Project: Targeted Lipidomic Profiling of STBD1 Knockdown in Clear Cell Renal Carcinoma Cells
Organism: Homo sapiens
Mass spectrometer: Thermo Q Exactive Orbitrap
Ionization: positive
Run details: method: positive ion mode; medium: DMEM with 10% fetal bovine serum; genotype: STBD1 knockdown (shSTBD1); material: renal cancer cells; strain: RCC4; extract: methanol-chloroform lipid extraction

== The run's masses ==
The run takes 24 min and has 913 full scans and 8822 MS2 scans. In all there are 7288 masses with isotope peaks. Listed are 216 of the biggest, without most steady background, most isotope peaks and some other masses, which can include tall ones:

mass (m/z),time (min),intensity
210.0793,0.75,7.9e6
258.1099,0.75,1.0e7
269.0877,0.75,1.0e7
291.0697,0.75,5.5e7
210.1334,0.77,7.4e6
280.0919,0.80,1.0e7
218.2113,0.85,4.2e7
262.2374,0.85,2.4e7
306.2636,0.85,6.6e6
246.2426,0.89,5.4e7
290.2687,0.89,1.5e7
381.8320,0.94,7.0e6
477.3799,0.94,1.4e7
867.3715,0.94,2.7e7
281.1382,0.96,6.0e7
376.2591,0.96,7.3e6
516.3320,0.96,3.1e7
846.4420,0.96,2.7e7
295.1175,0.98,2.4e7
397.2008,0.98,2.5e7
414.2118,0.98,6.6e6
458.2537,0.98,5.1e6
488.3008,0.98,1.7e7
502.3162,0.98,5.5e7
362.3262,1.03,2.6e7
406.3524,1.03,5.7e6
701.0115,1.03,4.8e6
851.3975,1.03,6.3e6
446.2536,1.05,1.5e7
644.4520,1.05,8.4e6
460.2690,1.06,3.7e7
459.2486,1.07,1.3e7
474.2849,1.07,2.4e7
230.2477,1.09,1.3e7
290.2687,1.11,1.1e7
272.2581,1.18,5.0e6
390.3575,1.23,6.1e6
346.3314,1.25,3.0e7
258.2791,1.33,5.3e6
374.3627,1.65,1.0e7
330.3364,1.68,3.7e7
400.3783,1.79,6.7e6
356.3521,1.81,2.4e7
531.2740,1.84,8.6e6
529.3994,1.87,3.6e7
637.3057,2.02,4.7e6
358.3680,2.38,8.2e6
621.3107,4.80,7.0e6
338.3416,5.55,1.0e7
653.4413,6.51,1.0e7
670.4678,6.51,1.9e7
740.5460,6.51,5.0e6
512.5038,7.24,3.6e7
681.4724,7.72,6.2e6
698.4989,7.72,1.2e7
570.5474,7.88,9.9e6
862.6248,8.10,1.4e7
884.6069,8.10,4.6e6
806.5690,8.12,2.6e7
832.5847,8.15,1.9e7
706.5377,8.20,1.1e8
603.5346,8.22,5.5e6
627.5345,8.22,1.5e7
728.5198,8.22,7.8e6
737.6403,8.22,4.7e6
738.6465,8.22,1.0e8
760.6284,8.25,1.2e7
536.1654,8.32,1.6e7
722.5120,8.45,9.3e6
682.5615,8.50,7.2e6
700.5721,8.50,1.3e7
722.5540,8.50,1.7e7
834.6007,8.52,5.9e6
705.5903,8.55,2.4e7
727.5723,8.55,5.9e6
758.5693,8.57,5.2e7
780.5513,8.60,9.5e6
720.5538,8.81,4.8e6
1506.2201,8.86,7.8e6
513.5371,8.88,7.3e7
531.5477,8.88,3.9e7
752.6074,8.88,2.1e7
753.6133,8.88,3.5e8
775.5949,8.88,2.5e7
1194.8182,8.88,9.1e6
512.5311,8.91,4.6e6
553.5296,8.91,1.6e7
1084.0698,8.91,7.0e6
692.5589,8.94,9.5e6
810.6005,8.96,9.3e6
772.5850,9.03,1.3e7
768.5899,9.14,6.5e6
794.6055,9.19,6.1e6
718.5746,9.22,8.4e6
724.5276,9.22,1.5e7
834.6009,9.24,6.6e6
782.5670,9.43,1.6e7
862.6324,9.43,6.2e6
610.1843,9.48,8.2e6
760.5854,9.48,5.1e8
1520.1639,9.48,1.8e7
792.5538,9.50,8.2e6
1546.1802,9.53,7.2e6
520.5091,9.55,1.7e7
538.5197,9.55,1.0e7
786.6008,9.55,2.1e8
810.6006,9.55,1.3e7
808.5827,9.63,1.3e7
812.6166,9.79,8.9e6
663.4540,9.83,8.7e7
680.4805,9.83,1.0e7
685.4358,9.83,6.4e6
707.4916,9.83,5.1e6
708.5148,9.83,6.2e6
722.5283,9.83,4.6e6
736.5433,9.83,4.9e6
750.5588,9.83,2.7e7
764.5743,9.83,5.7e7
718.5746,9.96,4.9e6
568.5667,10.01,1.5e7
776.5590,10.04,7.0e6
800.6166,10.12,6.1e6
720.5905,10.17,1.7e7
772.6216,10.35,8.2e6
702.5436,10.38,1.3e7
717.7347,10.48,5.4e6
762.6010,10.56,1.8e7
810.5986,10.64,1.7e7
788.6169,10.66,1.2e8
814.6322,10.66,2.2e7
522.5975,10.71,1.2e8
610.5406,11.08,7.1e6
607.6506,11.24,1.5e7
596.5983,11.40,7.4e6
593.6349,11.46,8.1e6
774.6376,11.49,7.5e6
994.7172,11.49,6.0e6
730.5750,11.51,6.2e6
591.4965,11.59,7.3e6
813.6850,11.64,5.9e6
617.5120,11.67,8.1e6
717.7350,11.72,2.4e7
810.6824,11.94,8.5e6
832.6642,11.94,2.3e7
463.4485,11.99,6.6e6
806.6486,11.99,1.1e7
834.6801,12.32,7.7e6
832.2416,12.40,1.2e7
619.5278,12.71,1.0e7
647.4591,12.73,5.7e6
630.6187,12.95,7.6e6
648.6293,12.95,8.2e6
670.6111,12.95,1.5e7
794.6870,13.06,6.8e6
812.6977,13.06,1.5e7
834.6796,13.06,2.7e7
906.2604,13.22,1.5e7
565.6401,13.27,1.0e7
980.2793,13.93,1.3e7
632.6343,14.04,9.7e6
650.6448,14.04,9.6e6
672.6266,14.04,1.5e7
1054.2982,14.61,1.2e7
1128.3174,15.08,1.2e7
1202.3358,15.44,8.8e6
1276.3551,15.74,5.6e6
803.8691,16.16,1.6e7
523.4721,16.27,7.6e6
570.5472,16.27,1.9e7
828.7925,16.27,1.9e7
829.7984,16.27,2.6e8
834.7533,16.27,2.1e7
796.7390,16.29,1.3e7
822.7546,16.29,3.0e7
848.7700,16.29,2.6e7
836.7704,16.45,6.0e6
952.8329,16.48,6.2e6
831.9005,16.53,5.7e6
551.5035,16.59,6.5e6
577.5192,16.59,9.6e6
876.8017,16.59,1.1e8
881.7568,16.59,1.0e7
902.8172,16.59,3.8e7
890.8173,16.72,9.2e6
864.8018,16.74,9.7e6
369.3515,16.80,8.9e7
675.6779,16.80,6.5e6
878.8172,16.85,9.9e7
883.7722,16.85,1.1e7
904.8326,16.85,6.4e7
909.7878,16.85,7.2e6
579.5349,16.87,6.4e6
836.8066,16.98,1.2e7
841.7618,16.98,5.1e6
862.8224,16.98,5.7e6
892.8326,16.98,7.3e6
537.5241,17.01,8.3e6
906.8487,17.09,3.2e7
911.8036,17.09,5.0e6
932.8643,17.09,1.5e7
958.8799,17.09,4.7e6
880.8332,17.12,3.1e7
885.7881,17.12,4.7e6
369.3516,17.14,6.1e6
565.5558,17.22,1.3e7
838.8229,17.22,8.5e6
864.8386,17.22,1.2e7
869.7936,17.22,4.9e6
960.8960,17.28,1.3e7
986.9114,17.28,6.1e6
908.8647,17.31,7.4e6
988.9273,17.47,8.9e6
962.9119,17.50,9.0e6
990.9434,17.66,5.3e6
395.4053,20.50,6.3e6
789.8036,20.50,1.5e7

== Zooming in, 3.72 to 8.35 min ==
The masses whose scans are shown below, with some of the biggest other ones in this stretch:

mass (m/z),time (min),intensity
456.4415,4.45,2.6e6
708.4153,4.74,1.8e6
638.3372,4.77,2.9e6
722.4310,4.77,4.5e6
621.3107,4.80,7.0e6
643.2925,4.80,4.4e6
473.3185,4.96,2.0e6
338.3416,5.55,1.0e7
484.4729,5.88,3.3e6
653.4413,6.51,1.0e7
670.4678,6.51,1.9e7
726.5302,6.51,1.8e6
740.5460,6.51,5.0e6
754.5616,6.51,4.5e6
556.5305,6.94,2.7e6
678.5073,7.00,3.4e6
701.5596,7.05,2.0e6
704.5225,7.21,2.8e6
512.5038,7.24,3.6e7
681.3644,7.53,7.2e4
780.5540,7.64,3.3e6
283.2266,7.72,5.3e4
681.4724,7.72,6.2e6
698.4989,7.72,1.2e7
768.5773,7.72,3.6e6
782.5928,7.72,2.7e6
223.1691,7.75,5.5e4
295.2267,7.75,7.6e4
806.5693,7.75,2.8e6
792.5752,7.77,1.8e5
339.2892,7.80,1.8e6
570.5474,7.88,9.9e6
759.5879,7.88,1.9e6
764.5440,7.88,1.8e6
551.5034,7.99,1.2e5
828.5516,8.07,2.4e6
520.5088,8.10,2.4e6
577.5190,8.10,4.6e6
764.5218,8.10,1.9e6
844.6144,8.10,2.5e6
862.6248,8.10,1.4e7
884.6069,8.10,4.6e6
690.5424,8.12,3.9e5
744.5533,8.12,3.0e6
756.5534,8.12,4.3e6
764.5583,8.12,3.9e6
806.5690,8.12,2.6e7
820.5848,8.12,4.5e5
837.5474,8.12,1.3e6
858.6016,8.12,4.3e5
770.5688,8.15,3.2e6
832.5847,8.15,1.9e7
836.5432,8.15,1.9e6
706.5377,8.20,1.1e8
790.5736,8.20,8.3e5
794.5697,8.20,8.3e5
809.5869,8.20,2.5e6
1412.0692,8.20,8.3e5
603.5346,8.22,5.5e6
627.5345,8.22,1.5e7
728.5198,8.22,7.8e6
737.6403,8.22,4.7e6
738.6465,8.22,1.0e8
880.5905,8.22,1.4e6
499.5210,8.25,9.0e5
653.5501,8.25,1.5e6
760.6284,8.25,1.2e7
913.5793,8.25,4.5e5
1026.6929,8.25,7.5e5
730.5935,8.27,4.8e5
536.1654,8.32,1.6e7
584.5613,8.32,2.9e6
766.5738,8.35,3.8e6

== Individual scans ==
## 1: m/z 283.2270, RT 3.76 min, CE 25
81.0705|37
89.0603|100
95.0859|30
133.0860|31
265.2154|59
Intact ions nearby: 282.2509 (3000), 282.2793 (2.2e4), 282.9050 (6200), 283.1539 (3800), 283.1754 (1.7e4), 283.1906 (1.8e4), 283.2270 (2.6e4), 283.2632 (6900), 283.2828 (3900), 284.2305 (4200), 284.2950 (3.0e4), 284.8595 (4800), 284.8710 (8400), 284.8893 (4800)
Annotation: Ion C17H31O3+, likely [M+H]+ of C17H30O3; structure open. The spectrum may be mixed.
Peak formulas, by exact mass: 81.0705 C6H9+; 95.0859 C7H11+

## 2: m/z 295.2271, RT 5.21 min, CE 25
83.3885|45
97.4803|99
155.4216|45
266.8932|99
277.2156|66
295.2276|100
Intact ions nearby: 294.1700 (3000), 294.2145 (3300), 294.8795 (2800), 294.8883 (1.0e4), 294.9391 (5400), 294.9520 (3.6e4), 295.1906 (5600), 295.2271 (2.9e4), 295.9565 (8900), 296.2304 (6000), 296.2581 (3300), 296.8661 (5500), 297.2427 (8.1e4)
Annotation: Ion formula probably C18H31O3+. A better scan would help confirm this. Some main peaks are unassigned, so the spectrum may be mixed. The spectrum may be mixed.

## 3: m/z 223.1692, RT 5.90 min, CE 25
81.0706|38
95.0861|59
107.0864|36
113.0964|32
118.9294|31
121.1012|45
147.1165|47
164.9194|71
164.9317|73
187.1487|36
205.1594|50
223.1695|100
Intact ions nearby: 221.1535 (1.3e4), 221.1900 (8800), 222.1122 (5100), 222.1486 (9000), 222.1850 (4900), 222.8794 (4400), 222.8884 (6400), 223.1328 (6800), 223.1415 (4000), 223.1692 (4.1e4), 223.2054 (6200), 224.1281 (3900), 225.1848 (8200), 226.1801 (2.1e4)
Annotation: Ion formula probably C14H23O2+.
Chance of each structure for C14H22O2 [M+H]+: R-cucujolide V, CC1CCCC=CCC=CCCCC(=O)O1: 0.17; 6,10,10-trimethyl-11-oxatricyclo[7.2.1.01,6]dodecan-3-one, CC1(C)OC23CC(=O)CCC2(C)CCC1C3: 0.10; 2-ethenyl-2,7,8-trimethyl-1-oxaspiro[4.5]decan-6-one, C=CC1(C)CCC2(CCC(C)C(C)C2=O)O1: 0.07; Norketoagarofuran, CC1(C)OC23CC1CCC2(C)CCCC3=O: 0.04; 2,2,5,7,8-pentamethyl-3,4,6,8a-tetrahydrochromen-6-ol, CC1=C(C)C2OC(C)(C)CCC2=C(C)C1O: 0.03; something else: 0.59
Peak formulas, by exact mass: 81.0706 C6H9+; 95.0861 C7H11+; 107.0864 C8H11+; 113.0964 C7H13O+; 121.1012 C9H13+; 187.1487 C14H19+ loss of 2 H2O; 205.1594 C14H21O+ loss of H2O; 223.1695 C14H23O2+ (precursor)

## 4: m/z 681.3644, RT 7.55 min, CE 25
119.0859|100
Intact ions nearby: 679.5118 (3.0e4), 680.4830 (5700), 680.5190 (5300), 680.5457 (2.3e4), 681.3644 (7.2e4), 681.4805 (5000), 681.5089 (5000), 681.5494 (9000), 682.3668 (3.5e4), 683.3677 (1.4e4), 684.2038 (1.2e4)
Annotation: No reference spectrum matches. Tentative formulas, best first: C39H53O10+ 0.48. Low-mass fragments fit 119.0859 C9H11+.

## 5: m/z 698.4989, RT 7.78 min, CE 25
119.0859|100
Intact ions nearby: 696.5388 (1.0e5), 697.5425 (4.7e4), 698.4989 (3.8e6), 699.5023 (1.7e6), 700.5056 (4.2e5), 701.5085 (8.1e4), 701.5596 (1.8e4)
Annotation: Ion formula probably C42H68NO7+.
Peak formulas, by exact mass: 119.0859 C9H11+

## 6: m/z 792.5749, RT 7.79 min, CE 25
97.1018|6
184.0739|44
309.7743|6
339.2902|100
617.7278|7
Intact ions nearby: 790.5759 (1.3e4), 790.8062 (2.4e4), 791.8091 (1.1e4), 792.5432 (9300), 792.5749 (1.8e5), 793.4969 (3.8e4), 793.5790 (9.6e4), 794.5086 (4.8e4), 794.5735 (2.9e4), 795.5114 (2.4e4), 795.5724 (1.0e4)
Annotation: Composition C42H83NO10P+; not identified further.
Peak formulas, by exact mass: 97.1018 C7H13+; 184.0739 C5H15NO4P+; 339.2902 C21H39O3+

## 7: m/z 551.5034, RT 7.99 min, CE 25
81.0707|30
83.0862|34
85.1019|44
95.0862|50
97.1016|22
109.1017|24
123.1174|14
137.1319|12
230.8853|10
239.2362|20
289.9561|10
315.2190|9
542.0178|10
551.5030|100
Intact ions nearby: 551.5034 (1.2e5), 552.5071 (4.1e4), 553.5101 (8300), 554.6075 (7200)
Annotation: Composition C35H67O4+; not identified further. Likely class: Glycerolipids.
Peak formulas, by exact mass: 81.0707 C6H9+; 83.0862 C6H11+; 85.1019 C6H13+; 95.0862 C7H11+; 97.1016 C7H13+; 109.1017 C8H13+; 123.1174 C9H15+; 551.5030 C35H67O4+ (precursor)

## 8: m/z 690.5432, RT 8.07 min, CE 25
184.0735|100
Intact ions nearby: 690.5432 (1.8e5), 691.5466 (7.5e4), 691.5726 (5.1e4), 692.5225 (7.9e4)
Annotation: [M+H]+ of PC O-30:1, C38H76NO7P (rule-based lipid annotation).
Peak formulas, by exact mass: 184.0735 C5H15NO4P+

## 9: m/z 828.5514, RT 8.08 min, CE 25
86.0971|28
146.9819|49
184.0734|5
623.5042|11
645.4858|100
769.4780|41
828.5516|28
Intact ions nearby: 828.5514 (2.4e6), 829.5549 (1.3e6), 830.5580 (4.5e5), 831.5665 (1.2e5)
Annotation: Ion C46H80NNaO8P+, likely [M+Na]+ of C46H80NO8P; structure open. Likely class: Glycerophospholipids.
Peak formulas, by exact mass: 86.0971 C5H12N+; 146.9819 C2H5NaO4P+; 645.4858 C34H71NaO7P+; 828.5516 C46H80NNaO8P+ (precursor)

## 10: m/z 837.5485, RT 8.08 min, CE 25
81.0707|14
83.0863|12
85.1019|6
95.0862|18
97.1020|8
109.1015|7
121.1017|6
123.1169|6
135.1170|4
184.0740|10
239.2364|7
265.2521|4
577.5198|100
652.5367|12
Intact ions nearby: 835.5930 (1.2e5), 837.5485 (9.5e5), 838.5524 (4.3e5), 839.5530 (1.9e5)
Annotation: Ion C43H82O13P+, likely [M+H]+ of C43H81O13P; structure open. Likely class: Glycerophospholipids.
Peak formulas, by exact mass: 81.0707 C6H9+; 83.0863 C6H11+; 85.1019 C6H13+; 95.0862 C7H11+; 97.1020 C7H13+; 109.1015 C8H13+; 121.1017 C9H13+; 123.1169 C9H15+; 135.1170 C10H15+; 577.5198 C37H69O4+

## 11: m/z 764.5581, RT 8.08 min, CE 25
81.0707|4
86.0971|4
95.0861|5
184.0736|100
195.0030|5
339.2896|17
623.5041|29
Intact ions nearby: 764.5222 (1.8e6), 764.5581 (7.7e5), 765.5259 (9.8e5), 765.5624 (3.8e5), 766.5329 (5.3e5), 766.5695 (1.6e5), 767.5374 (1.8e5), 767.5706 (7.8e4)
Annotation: Ion C44H79NO7P+, likely [M+H]+ of C44H78NO7P; structure open. Likely class: Glycerophospholipids.
Peak formulas, by exact mass: 81.0707 C6H9+; 86.0971 C5H12N+; 95.0861 C7H11+; 184.0736 C5H15NO4P+; 623.5041 C34H72O7P+

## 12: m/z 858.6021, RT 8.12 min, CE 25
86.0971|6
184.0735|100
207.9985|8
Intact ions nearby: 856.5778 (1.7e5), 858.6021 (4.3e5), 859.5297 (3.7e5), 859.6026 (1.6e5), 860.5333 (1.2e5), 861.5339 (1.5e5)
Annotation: Level 3: PC 42:8 | C50H84NO8P | [M+H]+.
Peak formulas, by exact mass: 86.0971 C5H12N+; 184.0735 C5H15NO4P+

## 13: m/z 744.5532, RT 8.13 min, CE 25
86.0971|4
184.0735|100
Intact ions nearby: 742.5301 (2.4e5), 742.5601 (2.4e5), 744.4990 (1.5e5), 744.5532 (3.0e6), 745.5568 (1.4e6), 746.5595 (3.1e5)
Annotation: Ion C41H79NO8P+, likely [M+H]+ of C41H78NO8P; structure open.
Peak formulas, by exact mass: 86.0971 C5H12N+; 184.0735 C5H15NO4P+

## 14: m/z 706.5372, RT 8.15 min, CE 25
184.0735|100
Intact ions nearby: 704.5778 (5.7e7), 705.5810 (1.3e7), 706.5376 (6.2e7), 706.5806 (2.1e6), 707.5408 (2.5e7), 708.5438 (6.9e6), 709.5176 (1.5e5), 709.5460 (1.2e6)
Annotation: Lipid PC 30:0 (C38H76NO8P, [M+H]+); chains and positions are not fixed.
Peak formulas, by exact mass: 184.0735 C5H15NO4P+

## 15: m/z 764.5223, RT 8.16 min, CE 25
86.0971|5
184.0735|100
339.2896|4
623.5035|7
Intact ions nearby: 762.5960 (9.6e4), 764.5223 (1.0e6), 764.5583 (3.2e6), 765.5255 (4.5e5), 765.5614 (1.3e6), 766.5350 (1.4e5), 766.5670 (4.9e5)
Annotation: Composition C43H75NO8P+; not identified further. Likely class: Glycerophospholipids.
Peak formulas, by exact mass: 86.0971 C5H12N+; 184.0735 C5H15NO4P+

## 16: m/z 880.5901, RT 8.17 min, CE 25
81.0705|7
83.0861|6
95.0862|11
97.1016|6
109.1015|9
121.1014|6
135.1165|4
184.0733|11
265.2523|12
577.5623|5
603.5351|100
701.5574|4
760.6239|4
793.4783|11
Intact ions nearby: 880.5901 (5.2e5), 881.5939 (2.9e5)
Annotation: Fragments are those of a phosphatidylinositol. Mass fits PI 36:2, C45H83O13P, as [M+NH4]+.
Peak formulas, by exact mass: 81.0705 C6H9+; 83.0861 C6H11+; 95.0862 C7H11+; 97.1016 C7H13+; 109.1015 C8H13+; 121.1014 C9H13+; 135.1165 C10H15+; 701.5574 C40H77O9+

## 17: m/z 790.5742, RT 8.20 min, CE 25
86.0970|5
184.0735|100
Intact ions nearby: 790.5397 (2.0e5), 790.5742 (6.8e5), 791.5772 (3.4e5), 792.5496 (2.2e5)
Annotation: Lipid PC O-38:7 (C46H80NO7P, [M+H]+); chains and positions are not fixed.
Peak formulas, by exact mass: 86.0970 C5H12N+; 184.0735 C5H15NO4P+

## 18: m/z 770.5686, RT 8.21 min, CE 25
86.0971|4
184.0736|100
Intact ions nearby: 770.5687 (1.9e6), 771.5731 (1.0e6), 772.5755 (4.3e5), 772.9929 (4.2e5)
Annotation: Ion C43H81NO8P+, likely [M+H]+ of C43H80NO8P; structure open.
Peak formulas, by exact mass: 86.0971 C5H12N+; 184.0736 C5H15NO4P+

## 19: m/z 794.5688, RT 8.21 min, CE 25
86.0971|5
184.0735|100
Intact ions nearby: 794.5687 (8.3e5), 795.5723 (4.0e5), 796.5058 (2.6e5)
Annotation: Ion C45H81NO8P+, likely [M+H]+ of C45H80NO8P; structure open.
Peak formulas, by exact mass: 86.0971 C5H12N+; 184.0735 C5H15NO4P+

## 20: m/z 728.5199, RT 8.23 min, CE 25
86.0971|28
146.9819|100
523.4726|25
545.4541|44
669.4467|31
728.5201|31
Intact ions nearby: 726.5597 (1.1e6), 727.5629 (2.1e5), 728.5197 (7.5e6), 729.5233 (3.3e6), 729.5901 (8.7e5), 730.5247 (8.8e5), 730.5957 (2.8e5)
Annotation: Elutes with scan 14, and the two masses fit one molecule, C38H76NO8P, as [M+H]+ there and [M+Na]+ here. The ion is then C38H76NNaO8P+.
Peak formulas, by exact mass: 86.0971 C5H12N+; 146.9819 C2H5NaO4P+; 523.4726 C31H64NaO4+; 728.5201 C38H76NNaO8P+ (precursor)

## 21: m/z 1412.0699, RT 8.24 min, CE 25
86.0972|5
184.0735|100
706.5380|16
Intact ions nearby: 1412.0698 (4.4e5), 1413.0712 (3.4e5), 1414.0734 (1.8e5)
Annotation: Comes out with scan 14, and together they fit one molecule, C38H76NO8P, as [M+H]+ there and [2M+H]+ here. That would make the ion C76H153N2O16P2+.
Peak formulas, by exact mass: 86.0972 C5H12N+; 184.0735 C5H15NO4P+

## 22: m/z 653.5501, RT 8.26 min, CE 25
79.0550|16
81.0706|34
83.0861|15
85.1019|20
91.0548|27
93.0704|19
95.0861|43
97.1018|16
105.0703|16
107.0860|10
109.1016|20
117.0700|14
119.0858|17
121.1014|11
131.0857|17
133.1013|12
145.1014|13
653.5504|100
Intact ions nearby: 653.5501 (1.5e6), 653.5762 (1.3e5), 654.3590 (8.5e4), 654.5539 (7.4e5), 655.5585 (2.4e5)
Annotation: Composition C43H73O4+; not identified further. Likely class: Glycerolipids.
Peak formulas, by exact mass: 79.0550 C6H7+; 81.0706 C6H9+; 83.0861 C6H11+; 85.1019 C6H13+; 91.0548 C7H7+; 93.0704 C7H9+; 95.0861 C7H11+; 97.1018 C7H13+; 105.0703 C8H9+; 107.0860 C8H11+; 109.1016 C8H13+; 117.0700 C9H9+; 119.0858 C9H11+; 121.1014 C9H13+; 131.0857 C10H11+; 133.1013 C10H13+; 145.1014 C11H13+; 653.5504 C43H73O4+ (precursor)

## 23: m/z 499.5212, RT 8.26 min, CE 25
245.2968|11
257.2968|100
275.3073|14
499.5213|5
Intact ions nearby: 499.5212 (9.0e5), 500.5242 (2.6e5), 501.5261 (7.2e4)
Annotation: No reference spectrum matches. Tentative formulas, best first: C31H67N2O2+ 0.34.

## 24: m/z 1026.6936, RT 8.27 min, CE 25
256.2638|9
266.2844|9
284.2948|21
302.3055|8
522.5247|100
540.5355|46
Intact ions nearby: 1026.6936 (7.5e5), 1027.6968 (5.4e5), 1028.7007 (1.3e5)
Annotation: Composition C52H100NO18+; not identified further. Some main peaks are unassigned, so the spectrum may be mixed.

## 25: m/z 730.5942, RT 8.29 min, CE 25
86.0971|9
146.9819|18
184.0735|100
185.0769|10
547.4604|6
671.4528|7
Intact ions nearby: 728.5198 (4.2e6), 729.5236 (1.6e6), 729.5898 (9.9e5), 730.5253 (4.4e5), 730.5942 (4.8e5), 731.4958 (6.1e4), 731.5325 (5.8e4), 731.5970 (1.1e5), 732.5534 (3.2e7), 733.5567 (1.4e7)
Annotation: Lipid SM 36:2;O2 (C41H81N2O6P, [M+H]+); chains and positions are not fixed. What was isolated is the M+1 isotope of that ion.

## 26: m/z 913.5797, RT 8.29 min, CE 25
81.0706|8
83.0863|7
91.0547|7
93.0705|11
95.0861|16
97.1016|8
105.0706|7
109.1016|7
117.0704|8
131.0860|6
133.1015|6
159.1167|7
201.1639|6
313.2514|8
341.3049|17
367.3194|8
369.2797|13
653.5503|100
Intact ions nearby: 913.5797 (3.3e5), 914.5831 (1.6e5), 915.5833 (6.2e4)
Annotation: Lipid PI 40:5 (C49H85O13P, [M+H]+); chains and positions are not fixed.
Peak formulas, by exact mass: 81.0706 C6H9+; 83.0863 C6H11+; 91.0547 C7H7+; 93.0705 C7H9+; 95.0861 C7H11+; 97.1016 C7H13+; 105.0706 C8H9+; 109.1016 C8H13+; 117.0704 C9H9+; 131.0860 C10H11+; 133.1015 C10H13+; 159.1167 C12H15+; 201.1639 C15H21+; 369.2797 C25H37O2+; 653.5503 C36H78O7P+

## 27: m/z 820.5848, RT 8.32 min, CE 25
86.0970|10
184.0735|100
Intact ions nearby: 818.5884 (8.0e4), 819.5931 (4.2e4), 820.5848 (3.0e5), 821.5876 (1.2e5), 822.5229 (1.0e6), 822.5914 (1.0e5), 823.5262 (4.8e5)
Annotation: Composition C47H83NO8P+; not identified further. Likely class: Glycerophospholipids.
Peak formulas, by exact mass: 86.0970 C5H12N+; 184.0735 C5H15NO4P+

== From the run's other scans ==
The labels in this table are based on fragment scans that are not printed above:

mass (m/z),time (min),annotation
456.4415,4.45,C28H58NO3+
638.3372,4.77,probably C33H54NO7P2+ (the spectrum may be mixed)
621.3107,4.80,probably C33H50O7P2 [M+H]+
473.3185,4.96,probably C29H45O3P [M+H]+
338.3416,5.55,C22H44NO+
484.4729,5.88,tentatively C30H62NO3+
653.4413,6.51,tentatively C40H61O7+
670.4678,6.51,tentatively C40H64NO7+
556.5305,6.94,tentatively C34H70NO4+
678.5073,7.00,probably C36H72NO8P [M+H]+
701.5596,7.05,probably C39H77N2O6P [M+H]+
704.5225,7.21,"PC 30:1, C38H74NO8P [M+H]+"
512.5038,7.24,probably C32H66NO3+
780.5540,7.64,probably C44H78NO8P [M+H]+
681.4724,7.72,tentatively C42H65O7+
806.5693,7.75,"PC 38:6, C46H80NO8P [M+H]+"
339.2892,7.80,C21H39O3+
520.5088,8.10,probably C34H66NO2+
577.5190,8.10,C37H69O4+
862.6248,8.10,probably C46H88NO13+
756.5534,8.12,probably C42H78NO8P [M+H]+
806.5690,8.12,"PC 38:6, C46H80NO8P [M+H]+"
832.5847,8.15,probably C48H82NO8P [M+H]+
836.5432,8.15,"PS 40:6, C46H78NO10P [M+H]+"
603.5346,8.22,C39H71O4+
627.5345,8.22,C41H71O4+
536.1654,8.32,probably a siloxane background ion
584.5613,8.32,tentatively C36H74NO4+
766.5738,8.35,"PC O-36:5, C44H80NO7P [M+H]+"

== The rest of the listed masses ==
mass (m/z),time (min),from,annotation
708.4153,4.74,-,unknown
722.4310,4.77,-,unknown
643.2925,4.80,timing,probably [M+Na]+ of the molecule that gives 621.3107 (C33H50O7P2)
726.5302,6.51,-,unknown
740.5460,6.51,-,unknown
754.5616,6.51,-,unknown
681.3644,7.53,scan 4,unknown
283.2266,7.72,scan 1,probably C17H30O3 [M+H]+ (the spectrum may be mixed)
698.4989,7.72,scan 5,tentatively C42H68NO7+
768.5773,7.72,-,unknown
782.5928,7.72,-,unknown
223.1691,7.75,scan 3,tentatively C14H23O2+
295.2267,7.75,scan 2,tentatively C18H31O3+ (the spectrum may be mixed)
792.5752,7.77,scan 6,C42H83NO10P+
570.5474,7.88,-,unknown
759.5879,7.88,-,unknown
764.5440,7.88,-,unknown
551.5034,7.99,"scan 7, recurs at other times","C35H67O4+ (perhaps background, or a peak's tail)"
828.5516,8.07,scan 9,probably C46H80NO8P [M+Na]+
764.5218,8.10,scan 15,C43H75NO8P+
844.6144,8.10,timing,probably [M+H-H2O]+ of the molecule that gives 862.6248 (C46H87NO13)
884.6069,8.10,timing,probably [M+Na]+ of the molecule that gives 862.6248 (C46H87NO13)
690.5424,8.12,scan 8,"PC O-30:1, C38H76NO7P [M+H]+"
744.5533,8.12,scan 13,probably C41H78NO8P [M+H]+
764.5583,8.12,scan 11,probably C44H78NO7P [M+H]+
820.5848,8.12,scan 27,C47H83NO8P+
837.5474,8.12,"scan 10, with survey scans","probably an isotope peak of 836.5432, and not the ion that its scan alone suggests"
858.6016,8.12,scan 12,"PC 42:8, C50H84NO8P [M+H]+"
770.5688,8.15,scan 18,probably C43H80NO8P [M+H]+
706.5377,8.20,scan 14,"PC 30:0, C38H76NO8P [M+H]+"
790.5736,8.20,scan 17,"PC O-38:7, C46H80NO7P [M+H]+"
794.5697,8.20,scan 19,probably C45H80NO8P [M+H]+
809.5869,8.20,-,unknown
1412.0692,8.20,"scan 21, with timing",probably [2M+H]+ of the molecule that gives 706.5377 (PC 30:0)
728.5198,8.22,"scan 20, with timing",probably [M+Na]+ of the molecule that gives 706.5377 (PC 30:0)
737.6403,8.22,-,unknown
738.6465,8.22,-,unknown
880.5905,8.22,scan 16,"PI 36:2, C45H83O13P [M+NH4]+"
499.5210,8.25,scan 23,unknown
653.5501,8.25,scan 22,C43H73O4+
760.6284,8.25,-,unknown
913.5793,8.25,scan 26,"PI 40:5, C49H85O13P [M+H]+"
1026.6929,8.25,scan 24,probably C52H100NO18+ (the spectrum may be mixed)
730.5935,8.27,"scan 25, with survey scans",probably an isotope peak of 729.5901

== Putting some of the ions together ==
- At 4.80 min, 2 masses probably come from one molecule, C33H50O7P2: 621.3107 [M+H]+ and 643.2925 [M+Na]+.
- At 8.10 min, 3 masses probably come from one molecule, C46H87NO13: 862.6248 [M+H]+, 884.6069 [M+Na]+ and 844.6144 [M+H-H2O]+.
- At 8.20 min, 3 masses probably come from one molecule, PC 30:0 (C38H76NO8P): 706.5377 [M+H]+, 728.5198 [M+Na]+ and 1412.0692 [2M+H]+.